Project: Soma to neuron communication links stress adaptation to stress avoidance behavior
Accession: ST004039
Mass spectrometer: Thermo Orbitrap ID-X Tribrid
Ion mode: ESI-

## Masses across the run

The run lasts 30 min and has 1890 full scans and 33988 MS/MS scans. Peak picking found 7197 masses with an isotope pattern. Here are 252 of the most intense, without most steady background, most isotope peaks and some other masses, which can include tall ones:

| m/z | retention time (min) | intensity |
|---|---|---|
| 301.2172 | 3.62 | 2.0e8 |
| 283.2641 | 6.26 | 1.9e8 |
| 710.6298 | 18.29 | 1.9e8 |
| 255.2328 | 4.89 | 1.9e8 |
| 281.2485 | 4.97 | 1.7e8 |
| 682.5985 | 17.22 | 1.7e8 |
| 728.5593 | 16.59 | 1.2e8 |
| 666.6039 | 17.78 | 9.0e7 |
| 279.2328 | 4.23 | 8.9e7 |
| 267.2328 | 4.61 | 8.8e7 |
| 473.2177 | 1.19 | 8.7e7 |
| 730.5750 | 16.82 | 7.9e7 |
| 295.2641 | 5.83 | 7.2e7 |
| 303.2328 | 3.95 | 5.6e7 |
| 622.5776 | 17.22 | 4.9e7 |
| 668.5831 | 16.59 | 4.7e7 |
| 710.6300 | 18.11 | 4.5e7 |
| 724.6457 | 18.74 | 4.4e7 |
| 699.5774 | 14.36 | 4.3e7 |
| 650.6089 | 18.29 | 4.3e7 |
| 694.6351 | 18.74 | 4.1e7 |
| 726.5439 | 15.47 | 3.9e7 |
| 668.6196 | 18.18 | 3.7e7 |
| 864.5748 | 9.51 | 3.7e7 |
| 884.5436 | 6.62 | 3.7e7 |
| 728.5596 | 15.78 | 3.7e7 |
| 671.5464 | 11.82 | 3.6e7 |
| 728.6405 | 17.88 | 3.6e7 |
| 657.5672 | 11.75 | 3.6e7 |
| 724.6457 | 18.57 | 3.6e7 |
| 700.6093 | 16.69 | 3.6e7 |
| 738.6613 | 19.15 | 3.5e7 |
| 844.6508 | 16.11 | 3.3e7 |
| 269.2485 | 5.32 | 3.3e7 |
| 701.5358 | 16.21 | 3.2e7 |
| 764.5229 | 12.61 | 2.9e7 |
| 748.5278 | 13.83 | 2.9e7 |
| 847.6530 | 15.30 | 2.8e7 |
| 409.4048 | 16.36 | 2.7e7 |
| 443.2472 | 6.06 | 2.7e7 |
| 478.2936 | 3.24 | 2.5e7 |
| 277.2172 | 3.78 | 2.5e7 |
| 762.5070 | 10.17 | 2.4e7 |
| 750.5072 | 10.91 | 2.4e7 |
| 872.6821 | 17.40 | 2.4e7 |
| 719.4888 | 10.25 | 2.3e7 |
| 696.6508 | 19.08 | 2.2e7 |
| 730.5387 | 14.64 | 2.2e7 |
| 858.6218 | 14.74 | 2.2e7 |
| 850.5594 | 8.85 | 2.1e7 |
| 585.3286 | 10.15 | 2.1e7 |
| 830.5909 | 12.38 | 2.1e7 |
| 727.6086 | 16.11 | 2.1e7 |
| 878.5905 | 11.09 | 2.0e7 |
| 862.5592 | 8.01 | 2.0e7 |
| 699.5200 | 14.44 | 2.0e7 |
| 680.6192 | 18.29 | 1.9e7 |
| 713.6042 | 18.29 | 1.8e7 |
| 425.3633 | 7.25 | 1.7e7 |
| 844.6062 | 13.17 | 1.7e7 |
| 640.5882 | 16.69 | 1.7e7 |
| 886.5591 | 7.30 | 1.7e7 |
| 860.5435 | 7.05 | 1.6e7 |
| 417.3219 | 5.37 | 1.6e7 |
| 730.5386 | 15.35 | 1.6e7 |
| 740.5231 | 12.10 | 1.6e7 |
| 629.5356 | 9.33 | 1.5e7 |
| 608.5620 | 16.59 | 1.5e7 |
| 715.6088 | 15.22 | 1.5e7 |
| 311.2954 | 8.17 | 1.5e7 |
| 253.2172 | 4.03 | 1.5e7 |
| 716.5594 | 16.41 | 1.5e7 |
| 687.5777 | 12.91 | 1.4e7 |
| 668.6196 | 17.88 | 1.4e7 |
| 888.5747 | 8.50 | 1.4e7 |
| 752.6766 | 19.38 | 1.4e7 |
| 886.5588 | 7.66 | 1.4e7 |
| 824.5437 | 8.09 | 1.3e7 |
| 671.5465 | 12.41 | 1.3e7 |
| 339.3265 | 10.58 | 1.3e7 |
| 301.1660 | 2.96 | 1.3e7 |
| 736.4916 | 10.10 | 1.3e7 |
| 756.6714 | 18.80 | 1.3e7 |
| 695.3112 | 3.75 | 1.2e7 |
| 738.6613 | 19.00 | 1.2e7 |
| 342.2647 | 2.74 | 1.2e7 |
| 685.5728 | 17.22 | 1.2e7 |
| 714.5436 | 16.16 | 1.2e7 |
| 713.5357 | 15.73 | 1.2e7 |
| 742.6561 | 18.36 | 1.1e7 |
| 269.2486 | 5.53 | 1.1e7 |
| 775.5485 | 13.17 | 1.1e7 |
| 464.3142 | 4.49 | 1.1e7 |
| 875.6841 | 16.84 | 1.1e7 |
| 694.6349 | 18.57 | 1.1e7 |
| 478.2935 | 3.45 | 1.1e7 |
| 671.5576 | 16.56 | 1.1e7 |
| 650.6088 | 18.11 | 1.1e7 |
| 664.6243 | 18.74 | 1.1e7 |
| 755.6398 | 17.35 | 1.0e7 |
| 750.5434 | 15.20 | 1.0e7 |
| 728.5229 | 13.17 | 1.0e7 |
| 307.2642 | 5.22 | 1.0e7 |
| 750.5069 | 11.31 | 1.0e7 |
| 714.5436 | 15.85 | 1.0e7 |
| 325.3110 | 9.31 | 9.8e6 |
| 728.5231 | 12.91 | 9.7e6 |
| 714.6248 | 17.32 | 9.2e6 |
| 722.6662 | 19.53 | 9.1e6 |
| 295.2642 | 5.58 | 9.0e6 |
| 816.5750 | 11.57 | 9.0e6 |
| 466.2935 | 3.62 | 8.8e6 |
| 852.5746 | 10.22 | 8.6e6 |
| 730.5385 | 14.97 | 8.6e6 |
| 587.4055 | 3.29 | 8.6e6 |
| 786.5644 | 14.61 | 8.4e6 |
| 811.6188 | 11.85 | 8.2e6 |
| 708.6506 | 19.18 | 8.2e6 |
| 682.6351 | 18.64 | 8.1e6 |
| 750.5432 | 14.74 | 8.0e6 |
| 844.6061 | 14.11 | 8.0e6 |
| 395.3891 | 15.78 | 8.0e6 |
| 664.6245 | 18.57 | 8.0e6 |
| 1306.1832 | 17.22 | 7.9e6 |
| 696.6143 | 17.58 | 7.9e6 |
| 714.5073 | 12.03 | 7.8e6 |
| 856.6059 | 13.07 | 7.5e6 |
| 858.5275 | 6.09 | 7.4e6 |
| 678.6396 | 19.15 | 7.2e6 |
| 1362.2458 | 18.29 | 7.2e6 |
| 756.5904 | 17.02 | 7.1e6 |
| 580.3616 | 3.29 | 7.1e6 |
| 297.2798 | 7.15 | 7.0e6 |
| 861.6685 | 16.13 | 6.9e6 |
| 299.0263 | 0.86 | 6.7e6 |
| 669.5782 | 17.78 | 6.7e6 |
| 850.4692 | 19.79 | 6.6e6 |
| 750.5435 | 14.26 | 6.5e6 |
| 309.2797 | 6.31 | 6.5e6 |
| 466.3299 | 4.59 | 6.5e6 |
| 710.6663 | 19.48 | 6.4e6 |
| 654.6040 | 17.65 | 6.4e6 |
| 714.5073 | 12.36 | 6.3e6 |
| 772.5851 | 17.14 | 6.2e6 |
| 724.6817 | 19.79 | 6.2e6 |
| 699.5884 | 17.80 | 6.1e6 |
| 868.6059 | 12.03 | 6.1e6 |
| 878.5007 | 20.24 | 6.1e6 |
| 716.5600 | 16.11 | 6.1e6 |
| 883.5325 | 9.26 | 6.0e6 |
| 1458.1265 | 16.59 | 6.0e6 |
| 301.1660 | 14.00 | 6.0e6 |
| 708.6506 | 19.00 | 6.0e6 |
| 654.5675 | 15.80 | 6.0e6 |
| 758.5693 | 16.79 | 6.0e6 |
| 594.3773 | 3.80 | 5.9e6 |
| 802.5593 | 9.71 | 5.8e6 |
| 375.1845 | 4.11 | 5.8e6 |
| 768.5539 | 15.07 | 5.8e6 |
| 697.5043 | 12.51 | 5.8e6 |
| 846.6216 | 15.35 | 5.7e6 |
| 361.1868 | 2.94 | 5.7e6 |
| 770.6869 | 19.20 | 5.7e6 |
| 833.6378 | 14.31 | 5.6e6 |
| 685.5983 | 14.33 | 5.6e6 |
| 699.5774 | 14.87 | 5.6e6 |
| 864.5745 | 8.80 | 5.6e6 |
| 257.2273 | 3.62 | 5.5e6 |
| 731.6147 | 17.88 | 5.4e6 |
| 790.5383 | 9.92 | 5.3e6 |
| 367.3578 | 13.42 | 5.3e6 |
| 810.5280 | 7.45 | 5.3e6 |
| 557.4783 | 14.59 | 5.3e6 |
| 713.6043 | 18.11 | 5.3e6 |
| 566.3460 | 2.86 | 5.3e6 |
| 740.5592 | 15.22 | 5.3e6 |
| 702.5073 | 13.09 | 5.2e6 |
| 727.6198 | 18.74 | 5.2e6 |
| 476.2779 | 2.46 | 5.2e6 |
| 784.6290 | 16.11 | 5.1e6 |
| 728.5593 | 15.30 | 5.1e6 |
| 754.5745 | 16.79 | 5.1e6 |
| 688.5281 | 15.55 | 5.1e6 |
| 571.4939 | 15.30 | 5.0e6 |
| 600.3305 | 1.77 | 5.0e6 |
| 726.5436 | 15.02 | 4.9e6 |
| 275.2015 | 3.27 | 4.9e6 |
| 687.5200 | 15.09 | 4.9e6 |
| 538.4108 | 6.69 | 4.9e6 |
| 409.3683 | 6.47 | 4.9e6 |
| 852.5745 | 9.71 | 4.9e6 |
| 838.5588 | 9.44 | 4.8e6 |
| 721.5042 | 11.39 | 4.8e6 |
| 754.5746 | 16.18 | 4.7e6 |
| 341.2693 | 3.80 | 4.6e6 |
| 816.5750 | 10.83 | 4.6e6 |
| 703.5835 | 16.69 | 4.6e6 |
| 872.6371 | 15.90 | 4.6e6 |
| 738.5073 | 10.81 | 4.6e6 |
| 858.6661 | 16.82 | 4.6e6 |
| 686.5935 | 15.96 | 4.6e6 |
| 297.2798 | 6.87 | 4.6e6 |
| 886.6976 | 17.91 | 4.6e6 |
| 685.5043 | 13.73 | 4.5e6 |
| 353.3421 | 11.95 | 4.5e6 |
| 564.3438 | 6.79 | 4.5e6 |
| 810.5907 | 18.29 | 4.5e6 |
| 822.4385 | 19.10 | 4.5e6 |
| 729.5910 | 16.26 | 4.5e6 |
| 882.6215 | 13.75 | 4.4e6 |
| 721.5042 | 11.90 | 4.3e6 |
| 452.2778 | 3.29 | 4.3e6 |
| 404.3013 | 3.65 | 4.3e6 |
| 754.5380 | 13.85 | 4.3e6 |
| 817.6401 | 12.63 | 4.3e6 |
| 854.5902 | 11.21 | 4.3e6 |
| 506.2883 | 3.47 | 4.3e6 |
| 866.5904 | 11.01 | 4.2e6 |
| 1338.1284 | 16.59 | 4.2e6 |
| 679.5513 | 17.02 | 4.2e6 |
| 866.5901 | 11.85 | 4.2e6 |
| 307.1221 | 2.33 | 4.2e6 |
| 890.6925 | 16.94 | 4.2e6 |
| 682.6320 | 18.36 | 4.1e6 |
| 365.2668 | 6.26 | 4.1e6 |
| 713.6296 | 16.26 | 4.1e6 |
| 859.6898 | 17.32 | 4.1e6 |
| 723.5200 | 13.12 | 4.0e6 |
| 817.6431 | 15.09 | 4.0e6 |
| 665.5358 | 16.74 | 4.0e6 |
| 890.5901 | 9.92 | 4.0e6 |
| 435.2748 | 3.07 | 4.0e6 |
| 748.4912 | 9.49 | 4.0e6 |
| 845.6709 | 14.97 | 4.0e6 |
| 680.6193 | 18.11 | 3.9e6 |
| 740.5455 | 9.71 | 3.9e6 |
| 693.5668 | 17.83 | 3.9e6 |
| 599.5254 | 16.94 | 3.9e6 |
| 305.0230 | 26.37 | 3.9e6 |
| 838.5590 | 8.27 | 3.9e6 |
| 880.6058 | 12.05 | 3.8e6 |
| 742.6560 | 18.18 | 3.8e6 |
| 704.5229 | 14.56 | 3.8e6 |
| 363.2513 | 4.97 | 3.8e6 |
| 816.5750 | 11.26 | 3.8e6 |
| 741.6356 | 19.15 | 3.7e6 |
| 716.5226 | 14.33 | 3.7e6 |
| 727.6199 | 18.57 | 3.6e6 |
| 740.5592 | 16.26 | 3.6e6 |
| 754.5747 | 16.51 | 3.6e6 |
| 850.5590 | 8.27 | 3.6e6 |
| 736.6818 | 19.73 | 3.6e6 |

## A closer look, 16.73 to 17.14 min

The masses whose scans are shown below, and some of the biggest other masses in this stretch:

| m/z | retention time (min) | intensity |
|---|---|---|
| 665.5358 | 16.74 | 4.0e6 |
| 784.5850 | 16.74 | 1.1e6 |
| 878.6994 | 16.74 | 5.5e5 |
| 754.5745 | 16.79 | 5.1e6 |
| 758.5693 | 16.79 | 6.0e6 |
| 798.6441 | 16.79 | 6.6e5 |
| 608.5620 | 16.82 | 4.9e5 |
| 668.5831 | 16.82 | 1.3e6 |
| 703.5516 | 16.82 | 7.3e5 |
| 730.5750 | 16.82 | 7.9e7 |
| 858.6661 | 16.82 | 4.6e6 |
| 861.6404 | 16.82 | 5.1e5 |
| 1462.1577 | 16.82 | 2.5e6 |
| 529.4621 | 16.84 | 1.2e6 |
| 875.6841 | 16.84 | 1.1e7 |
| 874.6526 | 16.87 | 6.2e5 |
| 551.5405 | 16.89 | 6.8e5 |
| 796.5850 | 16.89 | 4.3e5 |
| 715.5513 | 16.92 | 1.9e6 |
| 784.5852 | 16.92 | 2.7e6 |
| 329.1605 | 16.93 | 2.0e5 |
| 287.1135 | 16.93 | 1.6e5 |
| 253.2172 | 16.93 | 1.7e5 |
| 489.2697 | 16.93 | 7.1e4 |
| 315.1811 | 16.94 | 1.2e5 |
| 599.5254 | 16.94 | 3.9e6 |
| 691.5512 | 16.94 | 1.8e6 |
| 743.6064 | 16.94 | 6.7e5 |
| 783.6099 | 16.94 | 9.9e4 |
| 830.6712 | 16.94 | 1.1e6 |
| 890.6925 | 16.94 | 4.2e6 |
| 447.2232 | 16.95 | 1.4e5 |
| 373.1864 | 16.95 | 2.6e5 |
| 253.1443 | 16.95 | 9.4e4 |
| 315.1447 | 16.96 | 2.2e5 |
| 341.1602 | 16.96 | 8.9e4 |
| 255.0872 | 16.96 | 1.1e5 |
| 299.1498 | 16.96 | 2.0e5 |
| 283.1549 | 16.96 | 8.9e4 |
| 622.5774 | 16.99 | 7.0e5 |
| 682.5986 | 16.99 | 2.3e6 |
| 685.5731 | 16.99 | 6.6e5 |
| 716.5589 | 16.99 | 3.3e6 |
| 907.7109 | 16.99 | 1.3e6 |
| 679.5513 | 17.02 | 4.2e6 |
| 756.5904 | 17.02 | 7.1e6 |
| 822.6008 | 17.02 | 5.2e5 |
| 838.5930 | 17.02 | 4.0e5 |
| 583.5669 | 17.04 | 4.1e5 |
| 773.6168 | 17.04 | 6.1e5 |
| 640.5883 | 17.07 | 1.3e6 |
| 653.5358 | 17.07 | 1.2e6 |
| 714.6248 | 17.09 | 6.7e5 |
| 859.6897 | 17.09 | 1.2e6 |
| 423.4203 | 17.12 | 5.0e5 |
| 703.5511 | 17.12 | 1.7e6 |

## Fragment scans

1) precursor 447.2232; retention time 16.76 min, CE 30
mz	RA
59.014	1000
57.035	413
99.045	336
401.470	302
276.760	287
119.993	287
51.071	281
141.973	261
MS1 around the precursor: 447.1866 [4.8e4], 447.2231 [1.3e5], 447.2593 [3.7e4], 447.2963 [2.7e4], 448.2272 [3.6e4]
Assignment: The ion is C21H35O10-. This scan alone may not settle the call.
Assigned peaks: 99.045 = C5H7O2-; 59.014 = C2H3O2-; 57.035 = C3H5O-

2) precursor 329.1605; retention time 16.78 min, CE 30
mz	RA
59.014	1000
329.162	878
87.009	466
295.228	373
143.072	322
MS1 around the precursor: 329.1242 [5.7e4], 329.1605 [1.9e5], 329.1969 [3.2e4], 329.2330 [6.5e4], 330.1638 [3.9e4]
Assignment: The ion is C16H25O7-. This scan alone may not settle the call.
Assigned peaks: 329.162 = C16H25O7- precursor; 143.072 = C7H11O3-; 87.009 = C3H3O3-; 59.014 = C2H3O2-

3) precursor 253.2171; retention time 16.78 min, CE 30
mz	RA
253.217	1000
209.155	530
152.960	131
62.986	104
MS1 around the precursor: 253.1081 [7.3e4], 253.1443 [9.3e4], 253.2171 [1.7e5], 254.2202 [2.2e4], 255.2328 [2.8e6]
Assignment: The ion is C16H29O2-. Possibly formed in the source.
Assigned peaks: 253.217 = C16H29O2- precursor; 209.155 = C13H21O2-

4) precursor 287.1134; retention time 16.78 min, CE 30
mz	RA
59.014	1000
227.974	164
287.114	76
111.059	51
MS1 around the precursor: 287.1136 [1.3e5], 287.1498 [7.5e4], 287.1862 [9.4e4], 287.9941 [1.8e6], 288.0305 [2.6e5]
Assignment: Ion formula probably C13H19O7-. The spectrum may be mixed.
Assigned peaks: 287.114 = C13H19O7- precursor; 59.014 = C2H3O2-

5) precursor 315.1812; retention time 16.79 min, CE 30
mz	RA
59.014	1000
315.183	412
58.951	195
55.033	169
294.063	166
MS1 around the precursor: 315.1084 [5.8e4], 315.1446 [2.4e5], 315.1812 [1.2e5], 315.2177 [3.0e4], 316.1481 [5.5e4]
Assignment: Ion formula probably C16H27O6-. The spectrum may be mixed.
Assigned peaks: 315.183 = C16H27O6- precursor; 59.014 = C2H3O2-

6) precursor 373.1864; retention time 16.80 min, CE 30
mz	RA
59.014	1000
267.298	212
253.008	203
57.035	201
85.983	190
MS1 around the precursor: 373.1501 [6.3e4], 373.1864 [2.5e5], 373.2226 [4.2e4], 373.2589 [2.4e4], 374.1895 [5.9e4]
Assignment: The ion is C18H29O8-.
Assigned peaks: 59.014 = C2H3O2-; 57.035 = C3H5O-

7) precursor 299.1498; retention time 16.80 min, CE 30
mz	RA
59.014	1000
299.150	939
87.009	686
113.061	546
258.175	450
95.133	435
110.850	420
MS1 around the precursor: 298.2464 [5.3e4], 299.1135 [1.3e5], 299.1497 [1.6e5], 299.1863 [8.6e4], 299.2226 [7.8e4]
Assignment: Ion formula probably C15H23O6-. This scan alone may not settle the call. The spectrum may be mixed.
Assigned peaks: 299.150 = C15H23O6- precursor; 113.061 = C6H9O2-; 87.009 = C3H3O3-; 59.014 = C2H3O2-

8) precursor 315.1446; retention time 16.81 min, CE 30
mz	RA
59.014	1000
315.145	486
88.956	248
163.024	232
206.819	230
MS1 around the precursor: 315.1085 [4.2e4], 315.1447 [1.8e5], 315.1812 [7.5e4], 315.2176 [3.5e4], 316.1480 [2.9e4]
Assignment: The ion is C15H23O7-.
Assigned peaks: 315.145 = C15H23O7- precursor; 163.024 = C5H7O6-; 59.014 = C2H3O2-

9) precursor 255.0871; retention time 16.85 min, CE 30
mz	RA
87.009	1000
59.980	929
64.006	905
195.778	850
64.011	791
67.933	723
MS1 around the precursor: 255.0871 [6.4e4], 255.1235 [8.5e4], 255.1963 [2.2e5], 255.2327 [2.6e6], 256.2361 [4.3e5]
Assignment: Ion formula probably C12H15O6-. The spectrum may be mixed.

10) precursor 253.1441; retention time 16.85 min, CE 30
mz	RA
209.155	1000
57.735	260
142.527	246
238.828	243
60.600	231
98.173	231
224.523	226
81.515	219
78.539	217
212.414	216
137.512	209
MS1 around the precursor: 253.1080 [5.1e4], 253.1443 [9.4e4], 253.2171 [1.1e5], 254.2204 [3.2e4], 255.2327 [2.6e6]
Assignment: The ion is C14H21O4-. This scan alone may not settle the call. The spectrum may be mixed.

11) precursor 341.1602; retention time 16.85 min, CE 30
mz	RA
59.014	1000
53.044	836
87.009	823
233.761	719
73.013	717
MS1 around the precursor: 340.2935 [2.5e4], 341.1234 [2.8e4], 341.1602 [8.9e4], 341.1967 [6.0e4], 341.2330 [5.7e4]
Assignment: Ion formula probably C17H25O7-. The spectrum may be mixed.

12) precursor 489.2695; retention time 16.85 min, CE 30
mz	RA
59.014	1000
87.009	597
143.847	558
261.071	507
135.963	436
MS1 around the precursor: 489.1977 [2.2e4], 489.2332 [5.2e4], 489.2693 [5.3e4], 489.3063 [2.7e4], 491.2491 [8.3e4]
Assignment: Ion formula probably C24H41O10-. This ion alone may not settle the call. The spectrum may be mixed.
Assigned peaks: 87.009 = C3H3O3-; 59.014 = C2H3O2-

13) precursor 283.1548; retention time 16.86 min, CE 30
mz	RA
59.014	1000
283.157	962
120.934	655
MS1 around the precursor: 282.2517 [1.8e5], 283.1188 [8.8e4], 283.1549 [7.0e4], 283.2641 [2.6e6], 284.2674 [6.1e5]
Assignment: The ion is C15H23O5-. This scan alone may not settle the call. The spectrum may be mixed.
Assigned peaks: 283.157 = C15H23O5- precursor; 59.014 = C2H3O2-

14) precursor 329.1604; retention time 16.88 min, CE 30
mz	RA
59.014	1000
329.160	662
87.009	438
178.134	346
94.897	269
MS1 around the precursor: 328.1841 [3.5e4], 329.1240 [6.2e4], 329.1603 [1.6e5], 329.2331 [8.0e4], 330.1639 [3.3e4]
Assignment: Ion formula probably C16H25O7-. The spectrum may be mixed.
Assigned peaks: 329.160 = C16H25O7- precursor; 87.009 = C3H3O3-; 59.014 = C2H3O2-

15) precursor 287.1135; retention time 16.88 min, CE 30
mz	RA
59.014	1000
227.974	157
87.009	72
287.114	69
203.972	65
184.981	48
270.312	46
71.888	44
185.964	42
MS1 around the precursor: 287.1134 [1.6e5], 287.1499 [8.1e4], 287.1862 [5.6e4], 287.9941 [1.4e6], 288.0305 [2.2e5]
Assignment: Ion formula probably C13H19O7-. The spectrum may be mixed.
Assigned peaks: 287.114 = C13H19O7- precursor; 87.009 = C3H3O3-; 59.014 = C2H3O2-

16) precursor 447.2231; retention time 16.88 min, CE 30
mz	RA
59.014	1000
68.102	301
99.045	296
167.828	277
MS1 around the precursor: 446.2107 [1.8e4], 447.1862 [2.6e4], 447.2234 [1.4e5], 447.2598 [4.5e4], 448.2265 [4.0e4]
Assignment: The ion is C21H35O10-.
Assigned peaks: 99.045 = C5H7O2-; 59.014 = C2H3O2-

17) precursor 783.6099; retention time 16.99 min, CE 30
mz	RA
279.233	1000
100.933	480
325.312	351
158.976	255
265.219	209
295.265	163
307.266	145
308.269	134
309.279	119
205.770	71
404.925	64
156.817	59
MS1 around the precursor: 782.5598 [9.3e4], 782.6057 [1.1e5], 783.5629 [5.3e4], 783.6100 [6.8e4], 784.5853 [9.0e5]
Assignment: Ion formula probably C45H85NO7P-. What was isolated is the M+1 isotope of that ion.

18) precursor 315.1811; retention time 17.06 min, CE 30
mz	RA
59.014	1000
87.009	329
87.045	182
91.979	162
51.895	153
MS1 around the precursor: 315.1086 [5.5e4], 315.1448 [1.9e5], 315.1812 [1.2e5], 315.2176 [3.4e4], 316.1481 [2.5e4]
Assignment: The ion is C16H27O6-.
Assigned peaks: 87.045 = C4H7O2-; 87.009 = C3H3O3-; 59.014 = C2H3O2-

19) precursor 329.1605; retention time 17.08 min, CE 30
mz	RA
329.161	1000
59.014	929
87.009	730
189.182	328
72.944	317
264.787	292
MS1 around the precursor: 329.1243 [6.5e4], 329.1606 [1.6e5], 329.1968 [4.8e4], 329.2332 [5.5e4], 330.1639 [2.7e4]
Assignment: Ion formula probably C16H25O7-. The spectrum may be mixed.
Assigned peaks: 329.161 = C16H25O7- precursor; 87.009 = C3H3O3-; 59.014 = C2H3O2-

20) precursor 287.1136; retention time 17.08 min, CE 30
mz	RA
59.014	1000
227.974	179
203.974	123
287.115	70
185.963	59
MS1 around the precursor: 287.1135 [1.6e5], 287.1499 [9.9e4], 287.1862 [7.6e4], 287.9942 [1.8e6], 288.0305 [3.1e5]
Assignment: Ion formula probably C13H19O7-. The spectrum may be mixed.
Assigned peaks: 287.115 = C13H19O7- precursor; 59.014 = C2H3O2-

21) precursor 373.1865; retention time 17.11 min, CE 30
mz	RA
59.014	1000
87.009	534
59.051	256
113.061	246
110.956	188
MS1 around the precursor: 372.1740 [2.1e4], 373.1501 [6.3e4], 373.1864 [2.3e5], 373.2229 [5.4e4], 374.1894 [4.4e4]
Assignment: The ion is C18H29O8-.
Assigned peaks: 113.061 = C6H9O2-; 87.009 = C3H3O3-; 59.051 = C3H7O-; 59.014 = C2H3O2-

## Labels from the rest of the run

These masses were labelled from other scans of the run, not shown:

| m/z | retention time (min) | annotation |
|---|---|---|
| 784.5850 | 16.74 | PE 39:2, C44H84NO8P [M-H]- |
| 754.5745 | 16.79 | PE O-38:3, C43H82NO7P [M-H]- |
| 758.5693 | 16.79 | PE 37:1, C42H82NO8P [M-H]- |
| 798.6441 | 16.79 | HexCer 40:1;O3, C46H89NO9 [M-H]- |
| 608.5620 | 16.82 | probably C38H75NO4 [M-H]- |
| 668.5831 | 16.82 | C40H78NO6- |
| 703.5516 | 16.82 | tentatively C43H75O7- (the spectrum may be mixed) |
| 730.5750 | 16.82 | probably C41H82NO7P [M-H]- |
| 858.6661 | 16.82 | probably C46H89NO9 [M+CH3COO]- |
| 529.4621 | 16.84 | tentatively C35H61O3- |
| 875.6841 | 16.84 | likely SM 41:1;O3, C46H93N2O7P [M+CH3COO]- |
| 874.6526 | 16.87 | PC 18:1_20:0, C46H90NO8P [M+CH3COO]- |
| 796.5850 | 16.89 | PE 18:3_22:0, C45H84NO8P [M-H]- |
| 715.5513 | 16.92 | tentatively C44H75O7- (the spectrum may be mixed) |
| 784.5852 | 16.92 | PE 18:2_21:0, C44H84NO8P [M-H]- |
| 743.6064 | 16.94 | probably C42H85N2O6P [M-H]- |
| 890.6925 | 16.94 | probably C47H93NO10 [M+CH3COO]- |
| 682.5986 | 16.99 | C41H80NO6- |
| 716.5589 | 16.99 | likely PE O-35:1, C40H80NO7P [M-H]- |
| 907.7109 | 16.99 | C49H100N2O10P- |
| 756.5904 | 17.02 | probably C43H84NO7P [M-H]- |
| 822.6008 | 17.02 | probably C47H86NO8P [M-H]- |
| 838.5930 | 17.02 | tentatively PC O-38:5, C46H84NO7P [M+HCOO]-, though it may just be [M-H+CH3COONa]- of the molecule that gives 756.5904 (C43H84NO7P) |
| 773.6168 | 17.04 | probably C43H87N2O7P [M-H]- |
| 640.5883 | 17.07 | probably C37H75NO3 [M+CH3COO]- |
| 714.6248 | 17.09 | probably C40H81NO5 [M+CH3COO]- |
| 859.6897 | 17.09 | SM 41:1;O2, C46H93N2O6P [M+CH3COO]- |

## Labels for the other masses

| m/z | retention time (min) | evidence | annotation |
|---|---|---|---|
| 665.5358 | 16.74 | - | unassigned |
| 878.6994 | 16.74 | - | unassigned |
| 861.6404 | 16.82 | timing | probably [M+NO3]- of the molecule that gives 798.6441 (HexCer 40:1;O3) |
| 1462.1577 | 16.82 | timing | probably [2M-H]- of the molecule that gives 730.5750 (C41H82NO7P) |
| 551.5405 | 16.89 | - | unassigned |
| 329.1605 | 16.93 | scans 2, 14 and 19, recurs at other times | probably C16H25O7- (perhaps background, or a peak's tail) |
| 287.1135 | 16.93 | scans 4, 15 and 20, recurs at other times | tentatively C13H19O7- (the spectrum may be mixed) (perhaps background, or a peak's tail) |
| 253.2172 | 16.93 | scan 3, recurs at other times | C16H29O2- (perhaps background, or a peak's tail) |
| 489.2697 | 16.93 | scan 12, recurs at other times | tentatively C24H41O10- (the spectrum may be mixed) (perhaps background, or a peak's tail) |
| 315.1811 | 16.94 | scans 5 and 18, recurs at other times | tentatively C16H27O6- (the spectrum may be mixed) (perhaps background, or a peak's tail) |
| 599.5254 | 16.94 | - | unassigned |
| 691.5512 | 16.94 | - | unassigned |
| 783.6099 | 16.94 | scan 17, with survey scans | probably an isotope peak of 782.6061 |
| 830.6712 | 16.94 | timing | probably [M-H]- of the molecule that gives 890.6925 (C47H93NO10) |
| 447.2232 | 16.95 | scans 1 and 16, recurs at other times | probably C21H35O10- (perhaps background, or a peak's tail) |
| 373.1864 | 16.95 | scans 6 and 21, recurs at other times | C18H29O8- (perhaps background, or a peak's tail) |
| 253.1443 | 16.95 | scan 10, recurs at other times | probably C14H21O4- (the spectrum may be mixed) (perhaps background, or a peak's tail) |
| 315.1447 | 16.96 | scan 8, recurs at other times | C15H23O7- (perhaps background, or a peak's tail) |
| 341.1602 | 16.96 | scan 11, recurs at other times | tentatively C17H25O7- (the spectrum may be mixed) (perhaps background, or a peak's tail) |
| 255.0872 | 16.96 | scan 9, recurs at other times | tentatively C12H15O6- (the spectrum may be mixed) (perhaps background, or a peak's tail) |
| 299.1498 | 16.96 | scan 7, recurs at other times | tentatively C15H23O6- (the spectrum may be mixed) (perhaps background, or a peak's tail) |
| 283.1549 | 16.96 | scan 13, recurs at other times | probably C15H23O5- (the spectrum may be mixed) (perhaps background, or a peak's tail) |
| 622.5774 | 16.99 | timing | probably [M-H]- of the molecule that gives 682.5986 (C39H77NO4) |
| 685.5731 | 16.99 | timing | probably [M+NO3]- of the molecule that gives 682.5986 (C39H77NO4) |
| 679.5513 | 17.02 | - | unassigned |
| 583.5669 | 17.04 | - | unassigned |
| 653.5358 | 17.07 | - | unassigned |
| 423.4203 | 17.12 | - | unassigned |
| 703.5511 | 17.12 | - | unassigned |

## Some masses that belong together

- At 16.79 min, 2 masses probably come from one molecule, HexCer 40:1;O3 (C46H89NO9): 798.6441 [M-H]- and 861.6404 [M+NO3]-.
- At 16.82 min, 2 masses probably come from one molecule, C41H82NO7P: 730.5750 [M-H]- and 1462.1577 [2M-H]-.
- At 16.94 min, 2 masses probably come from one molecule, C47H93NO10: 890.6925 [M+CH3COO]- and 830.6712 [M-H]-.
- At 16.99 min, 3 masses probably come from one molecule, C39H77NO4: 682.5986 [M+CH3COO]-, 622.5774 [M-H]- and 685.5731 [M+NO3]-.